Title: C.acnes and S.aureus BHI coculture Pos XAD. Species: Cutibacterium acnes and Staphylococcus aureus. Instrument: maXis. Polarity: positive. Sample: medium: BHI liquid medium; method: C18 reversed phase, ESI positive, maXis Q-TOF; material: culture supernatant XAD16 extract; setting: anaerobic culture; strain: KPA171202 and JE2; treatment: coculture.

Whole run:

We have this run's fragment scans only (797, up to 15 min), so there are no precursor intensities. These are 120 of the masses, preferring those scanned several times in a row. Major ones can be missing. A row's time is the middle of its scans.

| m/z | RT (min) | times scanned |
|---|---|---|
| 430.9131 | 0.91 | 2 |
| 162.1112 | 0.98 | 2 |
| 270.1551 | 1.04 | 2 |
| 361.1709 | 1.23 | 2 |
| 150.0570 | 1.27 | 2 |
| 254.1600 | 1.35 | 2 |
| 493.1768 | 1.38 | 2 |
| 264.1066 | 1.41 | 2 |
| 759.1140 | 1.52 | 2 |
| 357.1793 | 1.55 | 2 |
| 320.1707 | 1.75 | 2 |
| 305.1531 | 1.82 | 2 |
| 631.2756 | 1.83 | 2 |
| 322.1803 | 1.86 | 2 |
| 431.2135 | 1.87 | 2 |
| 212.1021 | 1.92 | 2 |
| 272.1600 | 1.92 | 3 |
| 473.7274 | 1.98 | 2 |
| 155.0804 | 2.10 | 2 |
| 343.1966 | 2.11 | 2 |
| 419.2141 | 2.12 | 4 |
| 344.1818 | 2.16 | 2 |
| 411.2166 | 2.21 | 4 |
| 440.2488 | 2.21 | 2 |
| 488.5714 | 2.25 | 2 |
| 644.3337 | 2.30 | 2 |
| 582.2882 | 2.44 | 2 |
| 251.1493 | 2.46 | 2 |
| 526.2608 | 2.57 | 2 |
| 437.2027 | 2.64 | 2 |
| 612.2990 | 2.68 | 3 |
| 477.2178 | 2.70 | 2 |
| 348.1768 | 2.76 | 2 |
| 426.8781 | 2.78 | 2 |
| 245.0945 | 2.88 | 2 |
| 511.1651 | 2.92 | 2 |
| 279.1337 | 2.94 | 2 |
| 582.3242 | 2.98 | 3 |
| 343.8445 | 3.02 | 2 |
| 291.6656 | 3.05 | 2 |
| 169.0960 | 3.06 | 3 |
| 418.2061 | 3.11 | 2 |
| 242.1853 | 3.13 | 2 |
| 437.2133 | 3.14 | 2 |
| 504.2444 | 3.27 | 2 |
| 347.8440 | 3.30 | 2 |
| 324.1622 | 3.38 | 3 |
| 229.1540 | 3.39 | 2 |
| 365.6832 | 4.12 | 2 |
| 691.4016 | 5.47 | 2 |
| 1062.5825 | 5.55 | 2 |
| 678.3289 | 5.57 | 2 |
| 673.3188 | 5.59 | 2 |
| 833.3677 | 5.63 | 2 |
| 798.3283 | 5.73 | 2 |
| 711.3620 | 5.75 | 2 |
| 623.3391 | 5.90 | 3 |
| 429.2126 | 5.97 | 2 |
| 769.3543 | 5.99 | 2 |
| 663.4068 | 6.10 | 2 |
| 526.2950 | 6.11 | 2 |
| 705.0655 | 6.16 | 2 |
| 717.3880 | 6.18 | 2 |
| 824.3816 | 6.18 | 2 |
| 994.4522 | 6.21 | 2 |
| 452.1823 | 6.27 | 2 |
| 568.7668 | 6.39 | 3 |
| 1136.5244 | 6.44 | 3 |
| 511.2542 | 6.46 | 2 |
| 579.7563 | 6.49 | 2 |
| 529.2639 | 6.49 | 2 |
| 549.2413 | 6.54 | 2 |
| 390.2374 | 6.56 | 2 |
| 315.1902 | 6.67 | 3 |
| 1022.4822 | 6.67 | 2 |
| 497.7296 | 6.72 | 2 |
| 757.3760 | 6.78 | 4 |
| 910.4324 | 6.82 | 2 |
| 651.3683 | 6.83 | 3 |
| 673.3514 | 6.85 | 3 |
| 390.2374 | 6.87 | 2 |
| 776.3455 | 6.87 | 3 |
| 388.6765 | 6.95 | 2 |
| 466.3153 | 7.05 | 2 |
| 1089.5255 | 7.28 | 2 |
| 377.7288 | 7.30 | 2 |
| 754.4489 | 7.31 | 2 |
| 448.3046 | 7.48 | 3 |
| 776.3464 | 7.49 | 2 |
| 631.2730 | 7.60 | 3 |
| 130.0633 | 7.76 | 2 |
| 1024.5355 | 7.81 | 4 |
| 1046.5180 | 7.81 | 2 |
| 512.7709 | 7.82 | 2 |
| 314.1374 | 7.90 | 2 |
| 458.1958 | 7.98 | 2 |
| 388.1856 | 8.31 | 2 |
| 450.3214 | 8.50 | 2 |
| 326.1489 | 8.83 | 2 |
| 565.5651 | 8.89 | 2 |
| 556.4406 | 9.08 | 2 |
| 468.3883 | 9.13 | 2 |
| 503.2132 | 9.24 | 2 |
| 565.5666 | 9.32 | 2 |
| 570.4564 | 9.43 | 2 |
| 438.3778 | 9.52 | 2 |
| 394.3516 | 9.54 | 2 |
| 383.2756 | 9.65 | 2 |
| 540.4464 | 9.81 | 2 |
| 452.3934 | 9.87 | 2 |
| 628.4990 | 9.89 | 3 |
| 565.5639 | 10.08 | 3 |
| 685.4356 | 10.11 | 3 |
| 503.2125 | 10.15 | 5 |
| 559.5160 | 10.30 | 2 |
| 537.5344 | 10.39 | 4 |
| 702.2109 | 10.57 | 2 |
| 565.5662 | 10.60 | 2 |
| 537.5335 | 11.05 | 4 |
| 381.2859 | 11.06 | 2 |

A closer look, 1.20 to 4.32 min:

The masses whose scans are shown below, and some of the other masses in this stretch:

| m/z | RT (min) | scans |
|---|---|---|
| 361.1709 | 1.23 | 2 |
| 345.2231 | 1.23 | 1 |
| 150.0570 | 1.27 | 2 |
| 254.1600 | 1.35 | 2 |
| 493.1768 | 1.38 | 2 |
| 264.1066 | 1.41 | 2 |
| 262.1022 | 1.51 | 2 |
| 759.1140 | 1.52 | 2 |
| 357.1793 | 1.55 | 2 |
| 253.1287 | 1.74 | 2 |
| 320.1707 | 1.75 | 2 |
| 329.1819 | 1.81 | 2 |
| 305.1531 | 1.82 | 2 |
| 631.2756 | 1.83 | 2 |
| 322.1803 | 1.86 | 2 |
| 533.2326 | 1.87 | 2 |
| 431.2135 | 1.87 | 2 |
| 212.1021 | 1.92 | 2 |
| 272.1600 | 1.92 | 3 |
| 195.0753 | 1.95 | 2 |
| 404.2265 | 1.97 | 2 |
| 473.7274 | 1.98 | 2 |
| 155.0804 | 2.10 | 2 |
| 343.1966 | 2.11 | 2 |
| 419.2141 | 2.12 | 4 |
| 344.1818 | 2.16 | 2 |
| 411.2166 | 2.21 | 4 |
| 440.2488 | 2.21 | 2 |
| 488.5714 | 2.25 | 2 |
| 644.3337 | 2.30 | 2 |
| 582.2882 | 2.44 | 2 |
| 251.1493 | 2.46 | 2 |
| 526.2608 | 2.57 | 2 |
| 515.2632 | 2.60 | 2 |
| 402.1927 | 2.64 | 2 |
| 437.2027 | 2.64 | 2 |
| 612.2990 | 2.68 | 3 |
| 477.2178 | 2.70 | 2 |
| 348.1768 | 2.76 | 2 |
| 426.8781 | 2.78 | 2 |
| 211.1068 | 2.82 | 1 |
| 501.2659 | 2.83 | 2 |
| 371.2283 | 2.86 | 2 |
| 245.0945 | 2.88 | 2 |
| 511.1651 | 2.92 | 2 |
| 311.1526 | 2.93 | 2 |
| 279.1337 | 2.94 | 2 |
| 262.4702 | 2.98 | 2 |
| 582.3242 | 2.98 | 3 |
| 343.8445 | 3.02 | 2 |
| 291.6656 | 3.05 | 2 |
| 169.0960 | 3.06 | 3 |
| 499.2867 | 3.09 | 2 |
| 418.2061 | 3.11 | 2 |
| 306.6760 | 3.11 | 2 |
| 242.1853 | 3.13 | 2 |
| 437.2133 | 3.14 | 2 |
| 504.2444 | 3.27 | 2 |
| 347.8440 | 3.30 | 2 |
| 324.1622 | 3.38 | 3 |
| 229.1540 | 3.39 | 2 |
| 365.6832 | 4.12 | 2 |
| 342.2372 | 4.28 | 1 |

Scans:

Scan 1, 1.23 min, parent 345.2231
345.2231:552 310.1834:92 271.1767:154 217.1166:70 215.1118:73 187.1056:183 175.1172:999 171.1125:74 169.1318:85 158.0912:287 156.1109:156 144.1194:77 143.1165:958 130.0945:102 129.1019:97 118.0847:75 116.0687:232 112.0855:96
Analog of isoleucylarginine (CCC(C)C(N)C(=O)NC(CCCN=C(N)N)C(=O)O); mass difference +57.0215, +C2H3NO. 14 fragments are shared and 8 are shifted. That gives C14H28N6O4 ([M+H]+). The scaffold is a hypothesis.
Fragment ions:
m/z 112.0855 C5H10N3+
m/z 129.1019 C6H13N2O+
m/z 143.1165 C7H15N2O+
m/z 158.0912 C6H12N3O2+ (C8H17N3O2 lost)
m/z 175.1172 C6H15N4O2+ (C8H14N2O2 lost)
m/z 187.1056 C8H15N2O3+ (C6H14N4O lost)
m/z 215.1118 C8H15N4O3+ (C6H14N2O lost)
m/z 310.1834 C14H24N5O3+ (H2O + NH3 lost)
m/z 345.2231 precursor

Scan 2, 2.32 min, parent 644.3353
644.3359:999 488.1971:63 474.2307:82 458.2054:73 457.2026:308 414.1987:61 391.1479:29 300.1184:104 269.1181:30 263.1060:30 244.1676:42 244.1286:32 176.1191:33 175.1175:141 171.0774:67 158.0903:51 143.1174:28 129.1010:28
Likely formula C26H45N9O10 ([M+H]+, ion C26H46N9O10+).
Fragment ions:
m/z 129.1010 C6H13N2O+
m/z 143.1174 C7H15N2O+
m/z 158.0903 C6H12N3O2+
m/z 171.0774 C10H9N3+•
m/z 175.1175 C6H15N4O2+
m/z 244.1676 C16H22NO+
m/z 269.1181 C6H17N6O6+
m/z 644.3359 precursor

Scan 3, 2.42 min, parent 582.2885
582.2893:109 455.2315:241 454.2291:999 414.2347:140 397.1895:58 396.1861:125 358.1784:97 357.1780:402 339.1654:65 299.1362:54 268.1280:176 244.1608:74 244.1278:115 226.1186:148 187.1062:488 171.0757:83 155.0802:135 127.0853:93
Likely formula C25H39N7O9 ([M+H]+, ion C25H40N7O9+).
Fragment ions:
m/z 127.0853 C6H11N2O+
m/z 155.0802 C7H11N2O2+
m/z 171.0757 C7H11N2O3+
m/z 187.1062 C8H15N2O3+
m/z 299.1362 C17H19N2O3+
m/z 357.1780 C20H25N2O4+
m/z 582.2893 precursor
Ranked candidates for C25H39N7O9 [M+H]+:
16% CC(N)C(=O)NCC(=O)N1CCCC1C(=O)N1CC(O)CC1C(=O)NCC(=O)N1CCCC1C(=O)NC(C)C(=O)O (in silico)
84% none of these

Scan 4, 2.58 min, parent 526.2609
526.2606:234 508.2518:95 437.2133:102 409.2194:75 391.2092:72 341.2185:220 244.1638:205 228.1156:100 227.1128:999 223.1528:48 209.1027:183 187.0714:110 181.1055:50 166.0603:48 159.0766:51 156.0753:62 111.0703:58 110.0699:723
Tentatively CC(C)CC(NC(=O)CNC(=O)C(N)CCC(=O)O)C(=O)NC(Cc1cnc[nH]1)C(=O)NC(C)C(=O)O or a related isomer (C22H35N7O8, [M+H]+). Likely class: Polypeptides.
Fragment ions:
m/z 110.0699 C5H8N3+
m/z 156.0753 C6H10N3O2+
m/z 166.0603 C7H8N3O2+
m/z 181.1055 C7H17O5+
m/z 187.0714 C8H7N6+
m/z 227.1128 C9H15N4O3+
m/z 244.1638 C11H22N3O3+
m/z 526.2606 precursor
Ranked candidates for C22H35N7O8 [M+H]+:
24% CC(C)CC(NC(=O)CNC(=O)C(N)CCC(=O)O)C(=O)NC(Cc1cnc[nH]1)C(=O)NC(C)C(=O)O
3% CCC(C)C(NC(=O)CNC(=O)C(N)CCC(=O)O)C(=O)NC(Cc1cnc[nH]1)C(=O)NC(C)C(=O)O (in silico)
73% none of these

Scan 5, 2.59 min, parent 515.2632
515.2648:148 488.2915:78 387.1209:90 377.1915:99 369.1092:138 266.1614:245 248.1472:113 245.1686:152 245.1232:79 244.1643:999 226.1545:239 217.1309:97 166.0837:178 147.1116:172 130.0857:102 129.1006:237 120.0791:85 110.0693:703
Small ions: 147.1116 C6H15N2O2+, 130.0857 C6H12NO2+, 120.0791 C8H10N+.

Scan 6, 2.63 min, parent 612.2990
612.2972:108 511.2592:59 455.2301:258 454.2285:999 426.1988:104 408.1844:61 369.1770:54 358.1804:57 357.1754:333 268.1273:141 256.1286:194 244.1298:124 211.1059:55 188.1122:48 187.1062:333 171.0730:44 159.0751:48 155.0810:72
Best ion formula, uncertain: C26H42N7O10+.
Fragment ions:
m/z 155.0810 C7H11N2O2+
m/z 159.0751 C6H11N2O3+
m/z 187.1062 C8H15N2O3+
m/z 211.1059 C10H15N2O3+
m/z 369.1770 C21H25N2O4+
m/z 426.1988 C23H28N3O5+
m/z 612.2972 precursor

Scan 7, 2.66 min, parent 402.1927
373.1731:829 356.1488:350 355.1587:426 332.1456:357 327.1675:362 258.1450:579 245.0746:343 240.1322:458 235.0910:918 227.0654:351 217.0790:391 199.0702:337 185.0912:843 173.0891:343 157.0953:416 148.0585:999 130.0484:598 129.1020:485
Mass differences fit C2H6O to 356.1488. Small ions: 130.0484 C5H8NO3+, 129.1020 C6H13N2O+.

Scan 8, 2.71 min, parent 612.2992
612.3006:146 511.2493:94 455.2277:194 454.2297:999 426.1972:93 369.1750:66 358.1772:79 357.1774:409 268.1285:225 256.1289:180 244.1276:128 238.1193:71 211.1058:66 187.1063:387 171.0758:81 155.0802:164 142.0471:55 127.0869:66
Best ion formula, uncertain: C26H42N7O10+.
Fragment ions:
m/z 155.0802 C7H11N2O2+
m/z 171.0758 C7H11N2O3+
m/z 187.1063 C8H15N2O3+
m/z 211.1058 C10H15N2O3+
m/z 256.1289 C12H14N7+
m/z 357.1774 C20H25N2O4+
m/z 369.1750 C16H25N4O6+
m/z 455.2277 C24H31N4O5+
m/z 612.3006 precursor

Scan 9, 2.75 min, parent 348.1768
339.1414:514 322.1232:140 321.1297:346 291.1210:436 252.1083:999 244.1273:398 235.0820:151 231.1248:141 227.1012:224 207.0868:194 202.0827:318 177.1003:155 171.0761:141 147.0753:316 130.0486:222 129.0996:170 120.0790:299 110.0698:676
Small ions: 147.0753 C5H11N2O3+, 130.0486 C5H8NO3+, 110.0698 C5H8N3+. Possible markers: 110.0698 (histidine immonium).

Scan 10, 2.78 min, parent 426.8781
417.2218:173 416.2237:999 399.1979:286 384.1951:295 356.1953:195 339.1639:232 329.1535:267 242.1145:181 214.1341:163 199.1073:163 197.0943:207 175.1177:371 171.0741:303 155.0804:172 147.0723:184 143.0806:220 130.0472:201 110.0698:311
Small ions: 110.0698 C5H8N3+. Possible markers: 110.0698 (histidine immonium).

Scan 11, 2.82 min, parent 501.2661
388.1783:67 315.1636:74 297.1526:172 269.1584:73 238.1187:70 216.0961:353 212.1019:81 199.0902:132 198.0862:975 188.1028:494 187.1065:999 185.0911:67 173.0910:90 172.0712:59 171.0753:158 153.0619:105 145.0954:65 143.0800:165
Best ion formula, uncertain: C21H37N6O8+.
Fragment ions:
m/z 143.0800 C6H11N2O2+
m/z 145.0954 C6H13N2O2+
m/z 171.0753 C7H11N2O3+
m/z 172.0712 C6H10N3O3+
m/z 173.0910 C7H13N2O3+
m/z 185.0911 C8H13N2O3+
m/z 187.1065 C8H15N2O3+
m/z 198.0862 C8H12N3O3+
m/z 212.1019 C9H14N3O3+
m/z 216.0961 C8H14N3O4+
m/z 315.1636 C13H23N4O5+ (C8H14N2O3 lost)
m/z 388.1783 C15H26N5O7+ (C6H11NO lost)

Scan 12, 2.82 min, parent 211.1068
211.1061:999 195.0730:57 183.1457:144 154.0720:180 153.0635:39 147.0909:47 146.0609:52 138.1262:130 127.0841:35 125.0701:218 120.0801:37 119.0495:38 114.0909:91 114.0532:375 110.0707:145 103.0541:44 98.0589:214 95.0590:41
Likely formula C10H14N2O3 ([M+H]+, ion C10H15N2O3+).
Fragment ions:
m/z 95.0590 C5H7N2+ (C5H8O3 lost)
m/z 98.0589 C5H8NO+ (C5H7NO2 lost)
m/z 103.0541 C8H7+ (C2H8N2O3 lost)
m/z 114.0532 C5H8NO2+ (C5H7NO lost)
m/z 114.0909 C6H12NO+ (C4H3NO2 lost)
m/z 120.0801 C8H10N+ (C2H5NO3 lost)
m/z 125.0701 C6H9N2O+ (C4H6O2 lost)
m/z 147.0909 C9H11N2+ (CH2O2 + H2O lost)
m/z 154.0720 C7H10N2O2+•
m/z 211.1061 precursor
Ranked candidates for C10H14N2O3 [M+H]+:
36% Cyclic-Pro-hyp, O=C1C2CC(O)CN2C(=O)C2CCCN12
64% none of these

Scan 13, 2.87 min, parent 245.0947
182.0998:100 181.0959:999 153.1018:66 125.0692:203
Tentatively Cyclo(L-Pro-OMet), C[S+]([O-])CCC1NC(=O)C2CCCN2C1=O or a related isomer (C10H16N2O3S, [M+H]+).
Fragment ions:
m/z 125.0692 C6H9N2O+ (C4H8O2S lost)
m/z 153.1018 C8H13N2O+ (C2H4O2S lost)
m/z 181.0959 C9H13N2O2+ (CH4OS lost)

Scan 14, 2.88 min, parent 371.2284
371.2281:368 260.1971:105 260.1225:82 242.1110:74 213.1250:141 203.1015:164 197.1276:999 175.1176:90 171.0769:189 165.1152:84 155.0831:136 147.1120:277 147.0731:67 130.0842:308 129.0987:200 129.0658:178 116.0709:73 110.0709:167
Likely formula C17H30N4O5 ([M+H]+, ion C17H31N4O5+).
Fragment ions:
m/z 110.0709 C5H8N3+
m/z 129.0658 C5H9N2O2+
m/z 147.1120 C6H15N2O2+
m/z 171.0769 C10H9N3+•
m/z 175.1176 C6H15N4O2+ (C11H16O3 lost)
m/z 197.1276 C10H17N2O2+ (C7H14N2O3 lost)
m/z 203.1015 C8H15N2O4+ (C9H16N2O lost)
m/z 213.1250 C15H17O+
m/z 242.1110 C10H16N3O4+ (C7H15NO lost)
m/z 260.1225 C10H18N3O5+ (C7H13N lost)
m/z 371.2281 precursor
Ranked candidates for C17H30N4O5 [M+H]+:
11% Pyroglutamylisoleucyllysine, CCC(C)C(NC(=O)C1CCC(=O)N1)C(=O)NC(CCCCN)C(=O)O
11% PyroGlu-Leu-Lys, CC(C)CC(NC(=O)C1CCC(=O)N1)C(=O)NC(CCCCN)C(=O)O
78% none of these

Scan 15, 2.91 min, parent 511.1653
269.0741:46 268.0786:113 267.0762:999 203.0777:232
Comes out with scan 13, and the two masses fit one molecule, C10H16N2O3S, as [M+H]+ there and [2M+Na]+ here. The ion is then C20H32N4NaO6S2+.
Fragment ions:
m/z 203.0777 C9H12N2NaO2+

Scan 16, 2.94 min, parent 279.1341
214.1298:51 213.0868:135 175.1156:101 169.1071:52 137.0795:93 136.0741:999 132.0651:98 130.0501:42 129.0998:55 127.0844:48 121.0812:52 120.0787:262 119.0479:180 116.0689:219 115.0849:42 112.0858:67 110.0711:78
Tentatively tyrosyl-proline, NC(Cc1ccc(O)cc1)C(=O)N1CCCC1C(=O)O or a related isomer (C14H18N2O4, [M+H]+). Likely class: Carboxylic acids and derivatives.
Fragment ions:
m/z 115.0849 C5H11N2O+ (C9H8O3 lost)
m/z 116.0689 C5H10NO2+ (C9H9NO2 lost)
m/z 119.0479 C8H7O+ (C6H12N2O3 lost)
m/z 132.0651 C5H10NO3+ (C9H9NO lost)
m/z 136.0741 C8H10NO+ (C6H9NO3 lost)

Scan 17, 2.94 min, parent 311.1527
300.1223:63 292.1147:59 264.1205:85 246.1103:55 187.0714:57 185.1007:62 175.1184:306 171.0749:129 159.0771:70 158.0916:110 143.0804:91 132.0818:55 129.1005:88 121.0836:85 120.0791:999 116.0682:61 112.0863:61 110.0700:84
Small ions: 143.0804 C6H11N2O2+, 120.0791 C8H10N+, 110.0700 C5H8N3+. Possible markers: 120.0791 (phenylalanine immonium).

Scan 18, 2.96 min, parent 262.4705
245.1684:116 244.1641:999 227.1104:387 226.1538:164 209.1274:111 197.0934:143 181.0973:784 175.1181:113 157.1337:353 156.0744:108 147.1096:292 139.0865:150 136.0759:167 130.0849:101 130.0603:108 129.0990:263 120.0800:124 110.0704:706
Unknown.

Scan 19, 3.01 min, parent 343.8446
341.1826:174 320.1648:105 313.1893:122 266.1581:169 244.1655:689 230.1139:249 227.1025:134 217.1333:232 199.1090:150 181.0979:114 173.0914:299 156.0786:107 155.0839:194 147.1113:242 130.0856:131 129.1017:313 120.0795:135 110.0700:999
Small ions: 130.0856 C6H12NO2+, 129.1017 C6H13N2O+, 120.0795 C8H10N+, 110.0700 C5H8N3+. Possible markers: 110.0700 (histidine immonium).

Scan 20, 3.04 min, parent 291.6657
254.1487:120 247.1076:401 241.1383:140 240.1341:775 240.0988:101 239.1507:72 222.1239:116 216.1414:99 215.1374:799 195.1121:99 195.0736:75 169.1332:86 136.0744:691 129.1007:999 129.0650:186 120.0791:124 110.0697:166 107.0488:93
No annotation.

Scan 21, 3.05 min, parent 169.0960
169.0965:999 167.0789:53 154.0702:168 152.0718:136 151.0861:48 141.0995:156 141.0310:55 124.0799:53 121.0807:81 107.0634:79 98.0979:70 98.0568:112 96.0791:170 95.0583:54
The ion is C8H13N2O2+. This scan alone may not settle the call.

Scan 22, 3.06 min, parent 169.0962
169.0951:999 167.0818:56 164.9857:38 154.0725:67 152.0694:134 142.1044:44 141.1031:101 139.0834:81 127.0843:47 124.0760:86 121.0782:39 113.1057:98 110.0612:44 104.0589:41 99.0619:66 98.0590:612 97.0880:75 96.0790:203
Likely formula C8H12N2O2 ([M+H]+, ion C8H13N2O2+). This scan alone may not settle the call.
Fragment ions:
m/z 98.0590 C5H8NO+ (C3H5NO lost)
m/z 113.1057 C6H13N2+ (C2O2 lost)
m/z 152.0694 C8H10NO2+ (NH3 lost)
m/z 154.0725 C7H10N2O2+•
m/z 169.0951 precursor
Ranked candidates for C8H12N2O2 [M+H]+:
47% Cyclo(-Ala-Pro), CC1N=C(O)C2CCCN2C1=O
8% 3-methyl-6-propan-2-ylidenepiperazine-2,5-dione, CC(C)=C1NC(=O)C(C)NC1=O
3% CC1C(=O)NC(=O)C2CCCN12
42% none of these

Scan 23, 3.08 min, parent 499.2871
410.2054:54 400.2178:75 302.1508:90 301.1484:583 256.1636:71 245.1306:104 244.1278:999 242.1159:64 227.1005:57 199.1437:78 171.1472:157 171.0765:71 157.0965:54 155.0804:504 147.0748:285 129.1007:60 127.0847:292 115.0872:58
Likely formula C22H38N6O7 ([M+H]+, ion C22H39N6O7+). Likely class: Polypeptides.
Fragment ions:
m/z 127.0847 C6H11N2O+
m/z 129.1007 C6H13N2O+
m/z 147.0748 C5H11N2O3+
m/z 155.0804 C7H11N2O2+
m/z 157.0965 C7H13N2O2+
m/z 171.1472 C9H19N2O+
m/z 199.1437 C10H19N2O2+
m/z 227.1005 C10H15N2O4+
m/z 242.1159 C15H16NO2+
m/z 244.1278 C10H18N3O4+
m/z 256.1636 C12H22N3O3+
m/z 301.1484 C12H21N4O5+ (C10H18N2O2 lost)
Ranked candidates for C22H38N6O7 [M+H]+:
17% CC(C)C(N)C(=O)NC(C(=O)NCC(=O)N1CCCC1C(=O)NC(CCC(N)=O)C(=O)O)C(C)C (in silico)
83% none of these

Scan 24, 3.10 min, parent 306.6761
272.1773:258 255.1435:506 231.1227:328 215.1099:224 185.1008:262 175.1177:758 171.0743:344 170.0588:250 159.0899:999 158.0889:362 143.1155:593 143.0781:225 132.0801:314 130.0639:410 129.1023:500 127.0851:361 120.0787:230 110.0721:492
No confident match or formula.

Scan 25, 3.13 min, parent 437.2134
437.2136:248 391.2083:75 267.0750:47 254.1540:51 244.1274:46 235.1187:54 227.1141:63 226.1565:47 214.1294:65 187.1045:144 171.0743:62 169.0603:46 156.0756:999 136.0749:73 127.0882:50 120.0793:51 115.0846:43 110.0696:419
Best ion formula, uncertain: C19H29N6O6+. This scan alone may not settle the call.
Fragment ions:
m/z 110.0696 C5H8N3+
m/z 120.0793 C8H10N+
m/z 136.0749 C8H10NO+
m/z 156.0756 C6H10N3O2+
m/z 169.0603 C7H9N2O3+
m/z 171.0743 C7H11N2O3+
m/z 226.1565 C16H20N+
m/z 244.1274 C10H18N3O4+ (C9H11N3O2 lost)
m/z 391.2083 C18H27N6O4+ (CH2O2 lost)
m/z 437.2136 precursor

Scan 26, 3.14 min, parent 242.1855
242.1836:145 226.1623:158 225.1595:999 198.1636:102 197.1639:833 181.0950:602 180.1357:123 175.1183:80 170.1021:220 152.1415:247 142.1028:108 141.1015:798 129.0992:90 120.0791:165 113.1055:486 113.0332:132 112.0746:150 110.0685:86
Mass differences fit CH3NO to 197.1639. Small ions: 152.1415 C10H18N+, 141.1015 C7H13N2O+, 120.0791 C8H10N+, 113.1055 C6H13N2+, 113.0332 C4H5N2O2+. Possible markers: 120.0791 (phenylalanine immonium).

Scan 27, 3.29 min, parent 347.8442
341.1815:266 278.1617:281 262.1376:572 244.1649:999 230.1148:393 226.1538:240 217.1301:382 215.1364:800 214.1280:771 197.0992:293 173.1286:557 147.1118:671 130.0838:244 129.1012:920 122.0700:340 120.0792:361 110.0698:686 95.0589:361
Small ions: 122.0700 C6H8N3+, 120.0792 C8H10N+, 110.0698 C5H8N3+, 95.0589 C5H7N2+. Possible markers: 120.0792 (phenylalanine immonium), 110.0698 (histidine immonium).

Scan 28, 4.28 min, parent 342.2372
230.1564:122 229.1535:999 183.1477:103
diprotin A, CCC(C)C(N)C(=O)N1CCCC1C(=O)NC(C(=O)O)C(C)CC or a close isomer (C17H31N3O4, [M+H]+).
Fragment ions:
m/z 183.1477 C10H19N2O+ (C7H13NO3 lost)
m/z 229.1535 C11H21N2O3+ (C6H11NO lost)
Ranked candidates for C17H31N3O4 [M+H]+:
40% diprotin A, CCC(C)C(N)C(=O)N1CCCC1C(=O)NC(C(=O)O)C(C)CC
6% Ile-Pro-Leu, CCC(C)C(N)C(=O)N1CCCC1C(=O)NC(CC(C)C)C(=O)O
5% Leu-Pro-Ile, CCC(C)C(NC(=O)C1CCCN1C(=O)C(N)CC(C)C)C(=O)O
49% none of these

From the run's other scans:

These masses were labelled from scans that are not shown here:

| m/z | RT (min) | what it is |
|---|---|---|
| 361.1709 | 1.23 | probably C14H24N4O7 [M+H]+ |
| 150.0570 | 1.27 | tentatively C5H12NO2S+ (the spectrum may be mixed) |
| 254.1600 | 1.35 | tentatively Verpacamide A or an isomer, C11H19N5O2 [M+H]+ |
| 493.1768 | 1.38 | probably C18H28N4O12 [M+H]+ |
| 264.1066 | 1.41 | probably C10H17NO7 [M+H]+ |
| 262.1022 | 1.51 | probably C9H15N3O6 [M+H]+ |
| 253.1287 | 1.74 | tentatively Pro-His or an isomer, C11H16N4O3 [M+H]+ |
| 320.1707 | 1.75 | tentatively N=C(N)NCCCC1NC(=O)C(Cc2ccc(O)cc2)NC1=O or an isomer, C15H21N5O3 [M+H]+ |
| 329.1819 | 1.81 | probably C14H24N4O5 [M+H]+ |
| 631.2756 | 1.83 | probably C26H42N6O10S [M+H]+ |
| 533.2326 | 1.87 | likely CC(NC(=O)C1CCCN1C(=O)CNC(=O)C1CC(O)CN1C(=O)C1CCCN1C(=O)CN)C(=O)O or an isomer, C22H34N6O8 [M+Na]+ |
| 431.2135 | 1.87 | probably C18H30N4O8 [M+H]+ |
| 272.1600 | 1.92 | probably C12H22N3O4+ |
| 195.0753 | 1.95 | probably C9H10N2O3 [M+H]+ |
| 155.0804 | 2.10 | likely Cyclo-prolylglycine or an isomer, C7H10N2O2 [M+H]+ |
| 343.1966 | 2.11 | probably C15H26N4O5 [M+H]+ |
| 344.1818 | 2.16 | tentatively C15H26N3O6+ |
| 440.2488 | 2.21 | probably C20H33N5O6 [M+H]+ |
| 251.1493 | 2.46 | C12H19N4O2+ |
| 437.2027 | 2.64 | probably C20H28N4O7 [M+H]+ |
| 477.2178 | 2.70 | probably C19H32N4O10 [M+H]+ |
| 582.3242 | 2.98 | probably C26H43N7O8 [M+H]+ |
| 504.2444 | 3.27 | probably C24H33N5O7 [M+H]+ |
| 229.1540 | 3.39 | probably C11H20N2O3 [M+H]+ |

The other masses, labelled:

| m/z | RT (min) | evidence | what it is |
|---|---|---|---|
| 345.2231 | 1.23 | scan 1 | probably C14H28N6O4 [M+H]+ |
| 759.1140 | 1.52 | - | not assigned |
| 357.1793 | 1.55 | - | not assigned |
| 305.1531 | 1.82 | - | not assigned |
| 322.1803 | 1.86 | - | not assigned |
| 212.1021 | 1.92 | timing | probably [M+NH4]+ of the molecule that gives 195.0753 (C9H10N2O3) |
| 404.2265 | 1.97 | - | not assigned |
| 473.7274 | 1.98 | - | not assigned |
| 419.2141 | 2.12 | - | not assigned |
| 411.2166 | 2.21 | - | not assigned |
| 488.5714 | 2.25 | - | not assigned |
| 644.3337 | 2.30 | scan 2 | probably C26H45N9O10 [M+H]+ |
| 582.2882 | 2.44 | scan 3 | probably C25H39N7O9 [M+H]+ |
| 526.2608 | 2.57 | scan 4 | tentatively CC(C)CC(NC(=O)CNC(=O)C(N)CCC(=O)O)C(=O)NC(Cc1cnc[nH]1)C(=O)NC(C)C(=O)O or an isomer, C22H35N7O8 [M+H]+ |
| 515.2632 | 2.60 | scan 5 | not assigned |
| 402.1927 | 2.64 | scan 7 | not assigned |
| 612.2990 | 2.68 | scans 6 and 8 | tentatively C26H42N7O10+ |
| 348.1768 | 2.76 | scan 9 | not assigned |
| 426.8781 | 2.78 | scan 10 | not assigned |
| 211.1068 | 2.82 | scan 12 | probably C10H14N2O3 [M+H]+ |
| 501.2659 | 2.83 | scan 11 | tentatively C21H37N6O8+ |
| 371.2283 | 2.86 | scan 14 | probably C17H30N4O5 [M+H]+ |
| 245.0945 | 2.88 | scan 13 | tentatively Cyclo(L-Pro-OMet) or an isomer, C10H16N2O3S [M+H]+ |
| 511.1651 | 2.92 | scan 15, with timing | probably [2M+Na]+ of the molecule that gives 245.0945 (tentatively Cyclo(L-Pro-OMet) or an isomer) |
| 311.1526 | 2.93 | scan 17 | not assigned |
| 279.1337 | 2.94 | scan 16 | tentatively tyrosyl-proline or an isomer, C14H18N2O4 [M+H]+ |
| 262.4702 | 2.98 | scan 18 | not assigned |
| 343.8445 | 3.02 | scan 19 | not assigned |
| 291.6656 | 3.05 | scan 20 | not assigned |
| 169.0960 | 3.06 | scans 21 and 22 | probably C8H12N2O2 [M+H]+ |
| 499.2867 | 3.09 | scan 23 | probably C22H38N6O7 [M+H]+ |
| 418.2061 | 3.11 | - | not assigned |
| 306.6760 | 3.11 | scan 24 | not assigned |
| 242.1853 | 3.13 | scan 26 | not assigned |
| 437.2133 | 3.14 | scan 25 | tentatively C19H29N6O6+ |
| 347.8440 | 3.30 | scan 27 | not assigned |
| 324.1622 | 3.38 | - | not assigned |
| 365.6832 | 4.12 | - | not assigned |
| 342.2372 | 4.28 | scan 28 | diprotin A or an isomer, C17H31N3O4 [M+H]+ |

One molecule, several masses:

- At 1.95 min, 2 masses probably come from one molecule, C9H10N2O3: 195.0753 [M+H]+ and 212.1021 [M+NH4]+.
- At 2.88 min, 2 masses probably come from one molecule, tentatively Cyclo(L-Pro-OMet) or an isomer (C10H16N2O3S): 245.0945 [M+H]+ and 511.1651 [2M+Na]+.